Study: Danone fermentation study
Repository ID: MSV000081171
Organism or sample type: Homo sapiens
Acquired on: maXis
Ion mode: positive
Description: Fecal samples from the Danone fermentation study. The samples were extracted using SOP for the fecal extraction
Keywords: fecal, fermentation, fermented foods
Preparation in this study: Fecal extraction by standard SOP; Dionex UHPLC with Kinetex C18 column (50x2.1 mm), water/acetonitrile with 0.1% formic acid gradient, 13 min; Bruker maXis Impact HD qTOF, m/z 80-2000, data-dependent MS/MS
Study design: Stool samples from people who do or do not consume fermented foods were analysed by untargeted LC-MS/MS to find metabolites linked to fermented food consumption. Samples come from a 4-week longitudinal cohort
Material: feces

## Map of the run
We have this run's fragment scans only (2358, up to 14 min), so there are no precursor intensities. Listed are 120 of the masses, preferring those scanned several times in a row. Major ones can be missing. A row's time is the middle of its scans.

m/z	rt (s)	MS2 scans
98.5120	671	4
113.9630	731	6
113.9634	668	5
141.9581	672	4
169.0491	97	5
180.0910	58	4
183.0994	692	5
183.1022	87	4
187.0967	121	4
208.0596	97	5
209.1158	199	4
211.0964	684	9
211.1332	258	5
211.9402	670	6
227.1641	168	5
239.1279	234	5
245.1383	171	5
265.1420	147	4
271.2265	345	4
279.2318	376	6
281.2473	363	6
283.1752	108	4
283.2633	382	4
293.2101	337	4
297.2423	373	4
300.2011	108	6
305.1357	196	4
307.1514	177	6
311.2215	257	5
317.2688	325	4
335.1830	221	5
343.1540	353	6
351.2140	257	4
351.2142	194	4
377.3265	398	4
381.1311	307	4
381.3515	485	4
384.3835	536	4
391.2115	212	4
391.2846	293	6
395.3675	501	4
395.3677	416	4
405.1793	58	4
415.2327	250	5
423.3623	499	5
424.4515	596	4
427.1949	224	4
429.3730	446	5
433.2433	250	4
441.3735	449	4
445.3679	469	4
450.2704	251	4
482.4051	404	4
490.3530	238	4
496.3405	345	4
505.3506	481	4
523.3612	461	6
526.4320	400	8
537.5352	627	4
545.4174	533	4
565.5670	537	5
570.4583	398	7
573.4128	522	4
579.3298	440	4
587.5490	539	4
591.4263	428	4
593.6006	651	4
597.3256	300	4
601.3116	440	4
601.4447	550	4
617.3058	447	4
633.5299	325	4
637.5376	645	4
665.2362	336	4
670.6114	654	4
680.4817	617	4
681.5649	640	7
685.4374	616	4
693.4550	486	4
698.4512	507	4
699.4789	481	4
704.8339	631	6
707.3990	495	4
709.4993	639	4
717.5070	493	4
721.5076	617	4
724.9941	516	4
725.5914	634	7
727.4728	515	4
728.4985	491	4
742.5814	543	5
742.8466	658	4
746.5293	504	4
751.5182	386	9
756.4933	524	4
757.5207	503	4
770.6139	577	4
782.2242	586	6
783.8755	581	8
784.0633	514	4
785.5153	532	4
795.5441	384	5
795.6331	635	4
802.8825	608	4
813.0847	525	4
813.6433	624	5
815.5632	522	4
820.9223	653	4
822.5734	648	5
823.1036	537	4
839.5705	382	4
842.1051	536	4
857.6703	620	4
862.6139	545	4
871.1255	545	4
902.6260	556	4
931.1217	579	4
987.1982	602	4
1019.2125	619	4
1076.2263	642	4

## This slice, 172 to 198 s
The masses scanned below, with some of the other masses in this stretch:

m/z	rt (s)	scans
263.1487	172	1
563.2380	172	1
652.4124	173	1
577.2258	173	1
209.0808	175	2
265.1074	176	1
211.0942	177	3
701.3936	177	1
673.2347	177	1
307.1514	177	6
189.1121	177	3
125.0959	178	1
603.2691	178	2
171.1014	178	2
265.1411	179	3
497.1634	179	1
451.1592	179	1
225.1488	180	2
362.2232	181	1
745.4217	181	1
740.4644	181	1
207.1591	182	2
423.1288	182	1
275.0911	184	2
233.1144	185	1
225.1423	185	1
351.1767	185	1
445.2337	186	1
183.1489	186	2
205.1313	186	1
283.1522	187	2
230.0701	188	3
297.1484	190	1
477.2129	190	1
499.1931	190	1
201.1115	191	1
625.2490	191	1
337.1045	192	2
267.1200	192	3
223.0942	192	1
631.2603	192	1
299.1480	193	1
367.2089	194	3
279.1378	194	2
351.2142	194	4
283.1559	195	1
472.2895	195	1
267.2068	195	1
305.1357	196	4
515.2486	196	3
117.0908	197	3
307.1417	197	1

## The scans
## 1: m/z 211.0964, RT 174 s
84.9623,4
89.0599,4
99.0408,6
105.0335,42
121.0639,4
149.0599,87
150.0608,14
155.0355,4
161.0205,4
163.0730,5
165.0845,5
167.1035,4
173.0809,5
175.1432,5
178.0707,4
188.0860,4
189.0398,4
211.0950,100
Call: Ion C11H15O4+, likely [M+H]+ of C11H14O4; structure open. Estimated probability 0.74.
Structure candidates for C11H14O4 [M+H]+, most likely first:
- 2-(2-Hydroxyethoxy)ethyl benzoate, O=C(OCCOCCO)c1ccccc1 (0.10)
- not listed (0.90)
Peak assignments:
- 89.0599 = C4H9O2+
- 105.0335 = C7H5O+
- 121.0639 = C8H9O+ (C3H6O3 lost)
- 149.0599 = C9H9O2+ (C2H6O2 lost)
- 173.0809 = C8H13O4+ (C3H2 lost)
- 211.0950 = C11H15O4+ (precursor)

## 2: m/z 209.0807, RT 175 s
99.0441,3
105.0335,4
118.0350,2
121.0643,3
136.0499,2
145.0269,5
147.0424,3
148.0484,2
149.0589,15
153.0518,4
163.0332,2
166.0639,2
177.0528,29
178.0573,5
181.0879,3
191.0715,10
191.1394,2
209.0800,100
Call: Composition C11H13O4+; not identified further. This scan alone may not settle the call.

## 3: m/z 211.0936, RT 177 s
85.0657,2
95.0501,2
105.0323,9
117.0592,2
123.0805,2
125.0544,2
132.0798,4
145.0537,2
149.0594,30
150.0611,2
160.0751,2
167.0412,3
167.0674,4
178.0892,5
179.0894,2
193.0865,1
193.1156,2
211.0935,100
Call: Ion formula probably C9H16NaO4+. This scan alone may not settle the call.

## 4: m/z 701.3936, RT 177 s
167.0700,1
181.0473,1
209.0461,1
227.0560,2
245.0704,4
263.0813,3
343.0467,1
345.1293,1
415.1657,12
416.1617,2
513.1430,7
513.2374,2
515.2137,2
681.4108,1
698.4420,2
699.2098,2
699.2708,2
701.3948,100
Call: Ion formula probably C30H62NaO16+. This ion alone may not settle the call.

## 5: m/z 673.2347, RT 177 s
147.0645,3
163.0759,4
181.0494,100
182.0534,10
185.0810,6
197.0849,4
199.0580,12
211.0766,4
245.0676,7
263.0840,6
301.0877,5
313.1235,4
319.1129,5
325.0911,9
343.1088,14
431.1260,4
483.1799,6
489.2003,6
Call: Ion formula probably C30H41O17+. This ion alone may not settle the call. Estimated probability 0.76.
Peak assignments:
- 163.0759 = C10H11O2+
- 181.0494 = C9H9O4+
- 185.0810 = C9H13O4+
- 263.0840 = C21H11+
- 319.1129 = C24H15O+
- 325.0911 = C15H17O8+

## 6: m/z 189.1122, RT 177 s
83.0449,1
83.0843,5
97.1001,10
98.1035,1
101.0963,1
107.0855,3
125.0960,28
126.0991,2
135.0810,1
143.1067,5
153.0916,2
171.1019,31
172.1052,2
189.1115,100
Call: Neutral formula C9H16O4 ([M+H]+); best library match Azelaic acid, SMILES O=C(O)CCCCCCCC(=O)O. A positional isomer or stereoisomer could give the same spectrum. Compound class: Fatty Acyls.
Peak assignments:
- 107.0855 = C8H11+
- 125.0960 = C8H13O+ (CH2O2 + H2O lost)
- 135.0810 = C9H11O+ (3 H2O lost)
- 143.1067 = C8H15O2+ (CH2O2 lost)
- 153.0916 = C9H13O2+ (2 H2O lost)
- 171.1019 = C9H15O3+ (H2O lost)
- 189.1115 = C9H17O4+ (precursor)

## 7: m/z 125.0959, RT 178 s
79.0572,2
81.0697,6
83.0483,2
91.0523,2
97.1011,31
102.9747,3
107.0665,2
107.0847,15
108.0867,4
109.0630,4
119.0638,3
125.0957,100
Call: Composition C8H13O+; not identified further. This scan alone may not settle the call. Estimated probability 0.98.
Structure candidates for C8H12O [M+H]+, most likely first:
- 2,5,5-trimethylcyclopent-2-en-1-one, CC1=CCC(C)(C)C1=O (0.04)
- 2,3-Dimethyl-2-cyclohexen-1-one, CC1=C(C)C(=O)CCC1 (0.03)
- 3,5-dimethylhexa-2,4-dienal, CC(C)=CC(C)=CC=O (0.03)
- CC1=C(C=O)C(C)CC1 (in silico) (0.03)
- not listed (0.87)
Peak assignments:
- 81.0697 = C6H9+ (C2H4O lost)
- 83.0483 = C5H7O+ (C3H6 lost)
- 97.1011 = C7H13+ (CO lost)
- 107.0847 = C8H11+ (H2O lost)
- 125.0957 = C8H13O+ (precursor)

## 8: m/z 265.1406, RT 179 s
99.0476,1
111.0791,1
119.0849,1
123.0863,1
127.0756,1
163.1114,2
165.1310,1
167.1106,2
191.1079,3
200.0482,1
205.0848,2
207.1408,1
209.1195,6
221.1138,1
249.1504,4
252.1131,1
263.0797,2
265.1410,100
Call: Ion formula probably C13H22NaO4+. This scan alone may not settle the call.

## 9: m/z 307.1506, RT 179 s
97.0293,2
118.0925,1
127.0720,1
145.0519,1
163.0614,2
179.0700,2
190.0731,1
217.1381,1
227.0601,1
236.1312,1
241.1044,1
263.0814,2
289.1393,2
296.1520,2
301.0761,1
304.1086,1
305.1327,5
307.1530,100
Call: Ion formula probably C15H24NaO5+. This scan alone may not settle the call.

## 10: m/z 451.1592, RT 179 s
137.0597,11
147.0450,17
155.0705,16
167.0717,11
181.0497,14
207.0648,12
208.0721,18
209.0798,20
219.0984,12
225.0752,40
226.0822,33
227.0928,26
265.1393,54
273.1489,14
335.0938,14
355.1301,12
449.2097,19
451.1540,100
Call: The ion at 226.0822 would be the monomer if this is a proton-bound dimer. Formula candidates: C21H22F3N4O4+, score 0.12. Low-mass fragments fit 155.0705 C8H11O3+.

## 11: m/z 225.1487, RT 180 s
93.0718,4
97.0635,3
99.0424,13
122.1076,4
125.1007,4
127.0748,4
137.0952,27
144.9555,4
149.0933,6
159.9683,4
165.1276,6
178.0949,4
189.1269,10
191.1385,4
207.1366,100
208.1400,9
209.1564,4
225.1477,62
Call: Composition C13H21O3+; not identified further. This scan alone may not settle the call.

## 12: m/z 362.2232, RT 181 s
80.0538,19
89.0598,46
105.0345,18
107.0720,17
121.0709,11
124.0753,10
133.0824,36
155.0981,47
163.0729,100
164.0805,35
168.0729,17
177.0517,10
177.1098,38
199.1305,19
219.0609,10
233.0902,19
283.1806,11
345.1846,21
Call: Low-mass fragments fit 89.0598 C4H9O2+. Often a marker: 89.0598 (polyethylene glycol unit); isomers are possible.

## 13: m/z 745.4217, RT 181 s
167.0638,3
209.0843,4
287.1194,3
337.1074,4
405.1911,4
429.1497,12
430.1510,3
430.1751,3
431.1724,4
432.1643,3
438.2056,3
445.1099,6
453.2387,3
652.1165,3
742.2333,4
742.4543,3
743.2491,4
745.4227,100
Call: Ion formula probably C32H66NaO17+. This ion alone may not settle the call.

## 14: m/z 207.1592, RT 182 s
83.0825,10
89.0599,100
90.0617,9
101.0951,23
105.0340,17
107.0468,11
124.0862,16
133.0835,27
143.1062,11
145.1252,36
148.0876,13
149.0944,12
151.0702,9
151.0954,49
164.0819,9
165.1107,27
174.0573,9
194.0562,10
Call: [M+H]+ of C10H22O4; best candidate, uncertain: Triethylene glycol monobutyl ether, CCCCOCCOCCOCCO. Estimated probability 0.58.
Structure candidates for C10H22O4 [M+H]+, most likely first:
- Triethylene glycol monobutyl ether, CCCCOCCOCCOCCO (0.58)
- not listed (0.42)
Peak assignments:
- 89.0599 = C4H9O2+
- 101.0951 = C6H13O+
- 143.1062 = C8H15O2+
- 151.0954 = C6H15O4+ (C4H8 lost)

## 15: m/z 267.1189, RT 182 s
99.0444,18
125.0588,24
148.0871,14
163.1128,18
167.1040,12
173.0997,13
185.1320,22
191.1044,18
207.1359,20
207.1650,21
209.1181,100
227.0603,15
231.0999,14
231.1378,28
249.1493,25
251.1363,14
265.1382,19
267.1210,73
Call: Ion formula probably C12H20NaO5+. This scan alone may not settle the call.

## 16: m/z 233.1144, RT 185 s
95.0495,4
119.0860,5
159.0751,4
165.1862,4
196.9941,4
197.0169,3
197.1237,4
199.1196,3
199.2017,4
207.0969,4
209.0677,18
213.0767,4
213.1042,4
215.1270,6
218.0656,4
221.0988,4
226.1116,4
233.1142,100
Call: Ion formula probably C12H18NaO3+. This scan alone may not settle the call.

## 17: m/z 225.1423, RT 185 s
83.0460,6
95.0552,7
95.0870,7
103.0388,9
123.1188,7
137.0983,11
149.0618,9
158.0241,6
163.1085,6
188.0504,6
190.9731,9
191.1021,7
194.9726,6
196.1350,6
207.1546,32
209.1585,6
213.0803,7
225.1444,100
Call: No confident match or formula.

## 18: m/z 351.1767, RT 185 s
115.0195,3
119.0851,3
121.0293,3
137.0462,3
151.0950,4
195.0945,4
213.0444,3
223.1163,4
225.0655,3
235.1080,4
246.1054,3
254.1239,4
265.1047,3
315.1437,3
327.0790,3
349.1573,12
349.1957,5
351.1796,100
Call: Ion formula probably C17H28NaO6+. This scan alone may not settle the call.

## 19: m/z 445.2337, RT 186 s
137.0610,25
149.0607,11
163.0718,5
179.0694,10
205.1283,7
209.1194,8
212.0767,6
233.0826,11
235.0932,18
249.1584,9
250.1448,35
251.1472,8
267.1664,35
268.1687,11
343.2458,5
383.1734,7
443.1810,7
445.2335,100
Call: Ion C24H33N2O6+, likely [M+H]+ of C24H32N2O6; structure open. Estimated probability 0.75.
Structure candidates for C24H32N2O6 [M+H]+, most likely first:
- JBIR-94, COc1cc(CCC(=O)NCCCCNC(=O)CCc2ccc(O)c(OC)c2)ccc1O (0.38)
- not listed (0.62)
Peak assignments:
- 163.0718 = C5H11N2O4+
- 179.0694 = C10H11O3+
- 209.1194 = C15H15N+•
- 233.0826 = C16H11NO+•
- 235.0932 = C8H15N2O6+
- 249.1584 = C14H21N2O2+
- 250.1448 = C14H20NO3+
- 383.1734 = C22H25NO5+•
- 445.2335 = C24H33N2O6+ (precursor)

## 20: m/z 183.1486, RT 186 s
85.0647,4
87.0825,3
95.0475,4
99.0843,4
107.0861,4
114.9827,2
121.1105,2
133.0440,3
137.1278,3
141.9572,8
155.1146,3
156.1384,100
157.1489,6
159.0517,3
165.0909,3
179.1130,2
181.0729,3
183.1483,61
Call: Ion C10H19N2O+, likely [M+H]+ of C10H18N2O; structure open. This scan alone may not settle the call. Estimated probability 0.89.
Peak assignments:
- 85.0647 = C5H9O+ (C5H10N2 lost)
- 156.1384 = C9H18NO+ (HCN lost)
- 183.1483 = C10H19N2O+ (precursor)

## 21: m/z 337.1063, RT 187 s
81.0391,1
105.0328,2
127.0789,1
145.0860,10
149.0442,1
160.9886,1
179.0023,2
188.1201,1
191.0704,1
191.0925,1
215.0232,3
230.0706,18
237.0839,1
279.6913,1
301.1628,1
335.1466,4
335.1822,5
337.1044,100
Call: Ion formula probably C18H18NaO5+. This scan alone may not settle the call. Estimated probability 0.69.
Peak assignments:
- 105.0328 = C7H5O+
- 145.0860 = C7H13O3+
- 149.0442 = C5H9O5+
- 191.0704 = C11H11O3+
- 230.0706 = C15H11NaO+•
- 337.1044 = C18H18NaO5+ (precursor)

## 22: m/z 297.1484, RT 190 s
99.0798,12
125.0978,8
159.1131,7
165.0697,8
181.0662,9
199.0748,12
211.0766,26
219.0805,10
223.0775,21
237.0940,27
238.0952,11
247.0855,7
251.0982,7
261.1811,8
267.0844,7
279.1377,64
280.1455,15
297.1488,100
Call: Composition C19H21O3+; not identified further.

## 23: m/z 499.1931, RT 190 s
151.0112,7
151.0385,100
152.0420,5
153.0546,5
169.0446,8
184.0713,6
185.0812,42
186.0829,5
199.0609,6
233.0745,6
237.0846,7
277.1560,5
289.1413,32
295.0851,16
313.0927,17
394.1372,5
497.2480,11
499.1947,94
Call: Ion formula probably C25H32NaO9+. This ion alone may not settle the call. Estimated probability 0.75.
Peak assignments:
- 151.0385 = C8H7O3+
- 153.0546 = C8H9O3+
- 185.0812 = C9H13O4+
- 199.0609 = C9H11O5+
- 277.1560 = C18H22NaO+
- 289.1413 = C15H22NaO4+
- 313.0927 = C14H17O8+
- 499.1947 = C25H32NaO9+ (precursor)

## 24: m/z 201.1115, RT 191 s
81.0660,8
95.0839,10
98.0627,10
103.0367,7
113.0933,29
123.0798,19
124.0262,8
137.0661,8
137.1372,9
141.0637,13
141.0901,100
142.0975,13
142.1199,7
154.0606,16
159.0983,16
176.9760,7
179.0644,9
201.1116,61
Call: Ion formula probably C10H17O4+. Estimated probability 0.59.
Peak assignments:
- 123.0798 = C8H11O+ (C2H6O3 lost)
- 141.0901 = C8H13O2+ (C2H4O2 lost)
- 201.1116 = C10H17O4+ (precursor)

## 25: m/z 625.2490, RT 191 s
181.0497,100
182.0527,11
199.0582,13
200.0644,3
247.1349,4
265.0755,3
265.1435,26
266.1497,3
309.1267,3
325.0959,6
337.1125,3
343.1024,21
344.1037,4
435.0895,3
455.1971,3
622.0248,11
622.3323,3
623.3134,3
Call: [M+H]+ of C30H40O14; a weak lead is COc1cc(C(=O)OCC2OC(OC3CC4(C)COC(C)(C3)C4(O)C=CC(C)=CC(=O)O)C(O)C(O)C2O)cc(OC)c1O or something close to it. Estimated probability 0.64.
Peak assignments:
- 181.0497 = C9H9O4+
- 265.1435 = C15H21O4+
- 343.1024 = C15H19O9+

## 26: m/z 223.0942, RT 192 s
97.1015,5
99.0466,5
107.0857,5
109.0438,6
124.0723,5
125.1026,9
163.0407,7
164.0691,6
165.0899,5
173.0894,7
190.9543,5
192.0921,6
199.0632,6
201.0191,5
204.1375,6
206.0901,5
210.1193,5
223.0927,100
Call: Ion formula probably C10H16NaO4+. This scan alone may not settle the call.

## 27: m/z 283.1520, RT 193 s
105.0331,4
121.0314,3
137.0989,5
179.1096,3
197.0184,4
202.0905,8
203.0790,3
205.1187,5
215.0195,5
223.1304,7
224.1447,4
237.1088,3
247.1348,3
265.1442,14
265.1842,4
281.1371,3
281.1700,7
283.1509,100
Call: Mass differences fit C2H6O to 237.1088, C2H4O2 to 223.1304.

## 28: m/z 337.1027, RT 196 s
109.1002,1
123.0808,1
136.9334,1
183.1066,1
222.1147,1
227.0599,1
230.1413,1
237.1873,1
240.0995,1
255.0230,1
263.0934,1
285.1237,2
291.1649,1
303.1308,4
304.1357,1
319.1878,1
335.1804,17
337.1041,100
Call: Ion formula probably C18H18NaO5+. This scan alone may not settle the call.

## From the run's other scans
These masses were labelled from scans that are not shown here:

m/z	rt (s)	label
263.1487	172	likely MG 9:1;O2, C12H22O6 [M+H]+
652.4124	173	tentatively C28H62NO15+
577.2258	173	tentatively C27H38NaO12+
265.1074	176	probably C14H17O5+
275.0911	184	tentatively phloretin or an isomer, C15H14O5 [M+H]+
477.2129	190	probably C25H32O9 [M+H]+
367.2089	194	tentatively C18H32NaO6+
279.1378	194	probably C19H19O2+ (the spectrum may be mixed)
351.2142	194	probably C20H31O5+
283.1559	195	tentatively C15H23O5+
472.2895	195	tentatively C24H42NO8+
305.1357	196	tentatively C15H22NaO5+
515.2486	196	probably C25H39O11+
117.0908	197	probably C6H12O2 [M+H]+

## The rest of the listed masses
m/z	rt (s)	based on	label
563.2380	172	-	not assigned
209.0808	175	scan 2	probably C11H13O4+
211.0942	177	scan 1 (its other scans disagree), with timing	probably C11H14O4 [M+H]+, though it may just be [M+Na]+ of the molecule that gives 189.1121 (putatively Azelaic acid)
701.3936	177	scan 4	tentatively C30H62NaO16+
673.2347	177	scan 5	tentatively C30H41O17+
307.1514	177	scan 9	tentatively C15H24NaO5+
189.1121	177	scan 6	putatively Azelaic acid, C9H16O4 [M+H]+
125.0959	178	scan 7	probably C8H13O+
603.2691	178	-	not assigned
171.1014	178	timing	probably [M+H-H2O]+ of the molecule that gives 189.1121 (putatively Azelaic acid)
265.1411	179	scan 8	tentatively C13H22NaO4+
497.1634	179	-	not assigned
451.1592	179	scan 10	not assigned
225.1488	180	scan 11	probably C13H21O3+
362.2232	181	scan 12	not assigned
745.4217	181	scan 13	tentatively C32H66NaO17+
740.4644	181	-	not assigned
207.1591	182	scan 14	tentatively Triethylene glycol monobutyl ether, C10H22O4 [M+H]+, usually a lab contaminant
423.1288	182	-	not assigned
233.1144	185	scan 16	tentatively C12H18NaO3+
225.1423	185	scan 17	not assigned
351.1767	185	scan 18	tentatively C17H28NaO6+
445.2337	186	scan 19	probably C24H32N2O6 [M+H]+
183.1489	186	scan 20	probably C10H18N2O [M+H]+
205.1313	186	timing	probably [M+Na]+ of the molecule that gives 183.1489 (C10H18N2O)
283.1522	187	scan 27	not assigned
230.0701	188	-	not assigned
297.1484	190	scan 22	probably C19H21O3+
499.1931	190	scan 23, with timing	probably [M+Na]+ of the molecule that gives 477.2129 (C25H32O9)
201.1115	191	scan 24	tentatively C10H17O4+
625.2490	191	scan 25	tentatively COc1cc(C(=O)OCC2OC(OC3CC4(C)COC(C)(C3)C4(O)C=CC(C)=CC(=O)O)C(O)C(O)C2O)cc(OC)c1O or an isomer, C30H40O14 [M+H]+
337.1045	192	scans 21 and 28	tentatively C18H18NaO5+
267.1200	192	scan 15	tentatively C12H20NaO5+
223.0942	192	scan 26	tentatively C10H16NaO4+
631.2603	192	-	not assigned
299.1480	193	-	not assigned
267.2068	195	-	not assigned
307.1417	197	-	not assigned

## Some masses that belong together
- At 177 s, 2 masses probably come from one molecule, putatively Azelaic acid (C9H16O4): 189.1121 [M+H]+ and 171.1014 [M+H-H2O]+.
- At 186 s, 2 masses probably come from one molecule, C10H18N2O: 183.1489 [M+H]+ and 205.1313 [M+Na]+.
- At 190 s, 2 masses probably come from one molecule, C25H32O9: 477.2129 [M+H]+ and 499.1931 [M+Na]+.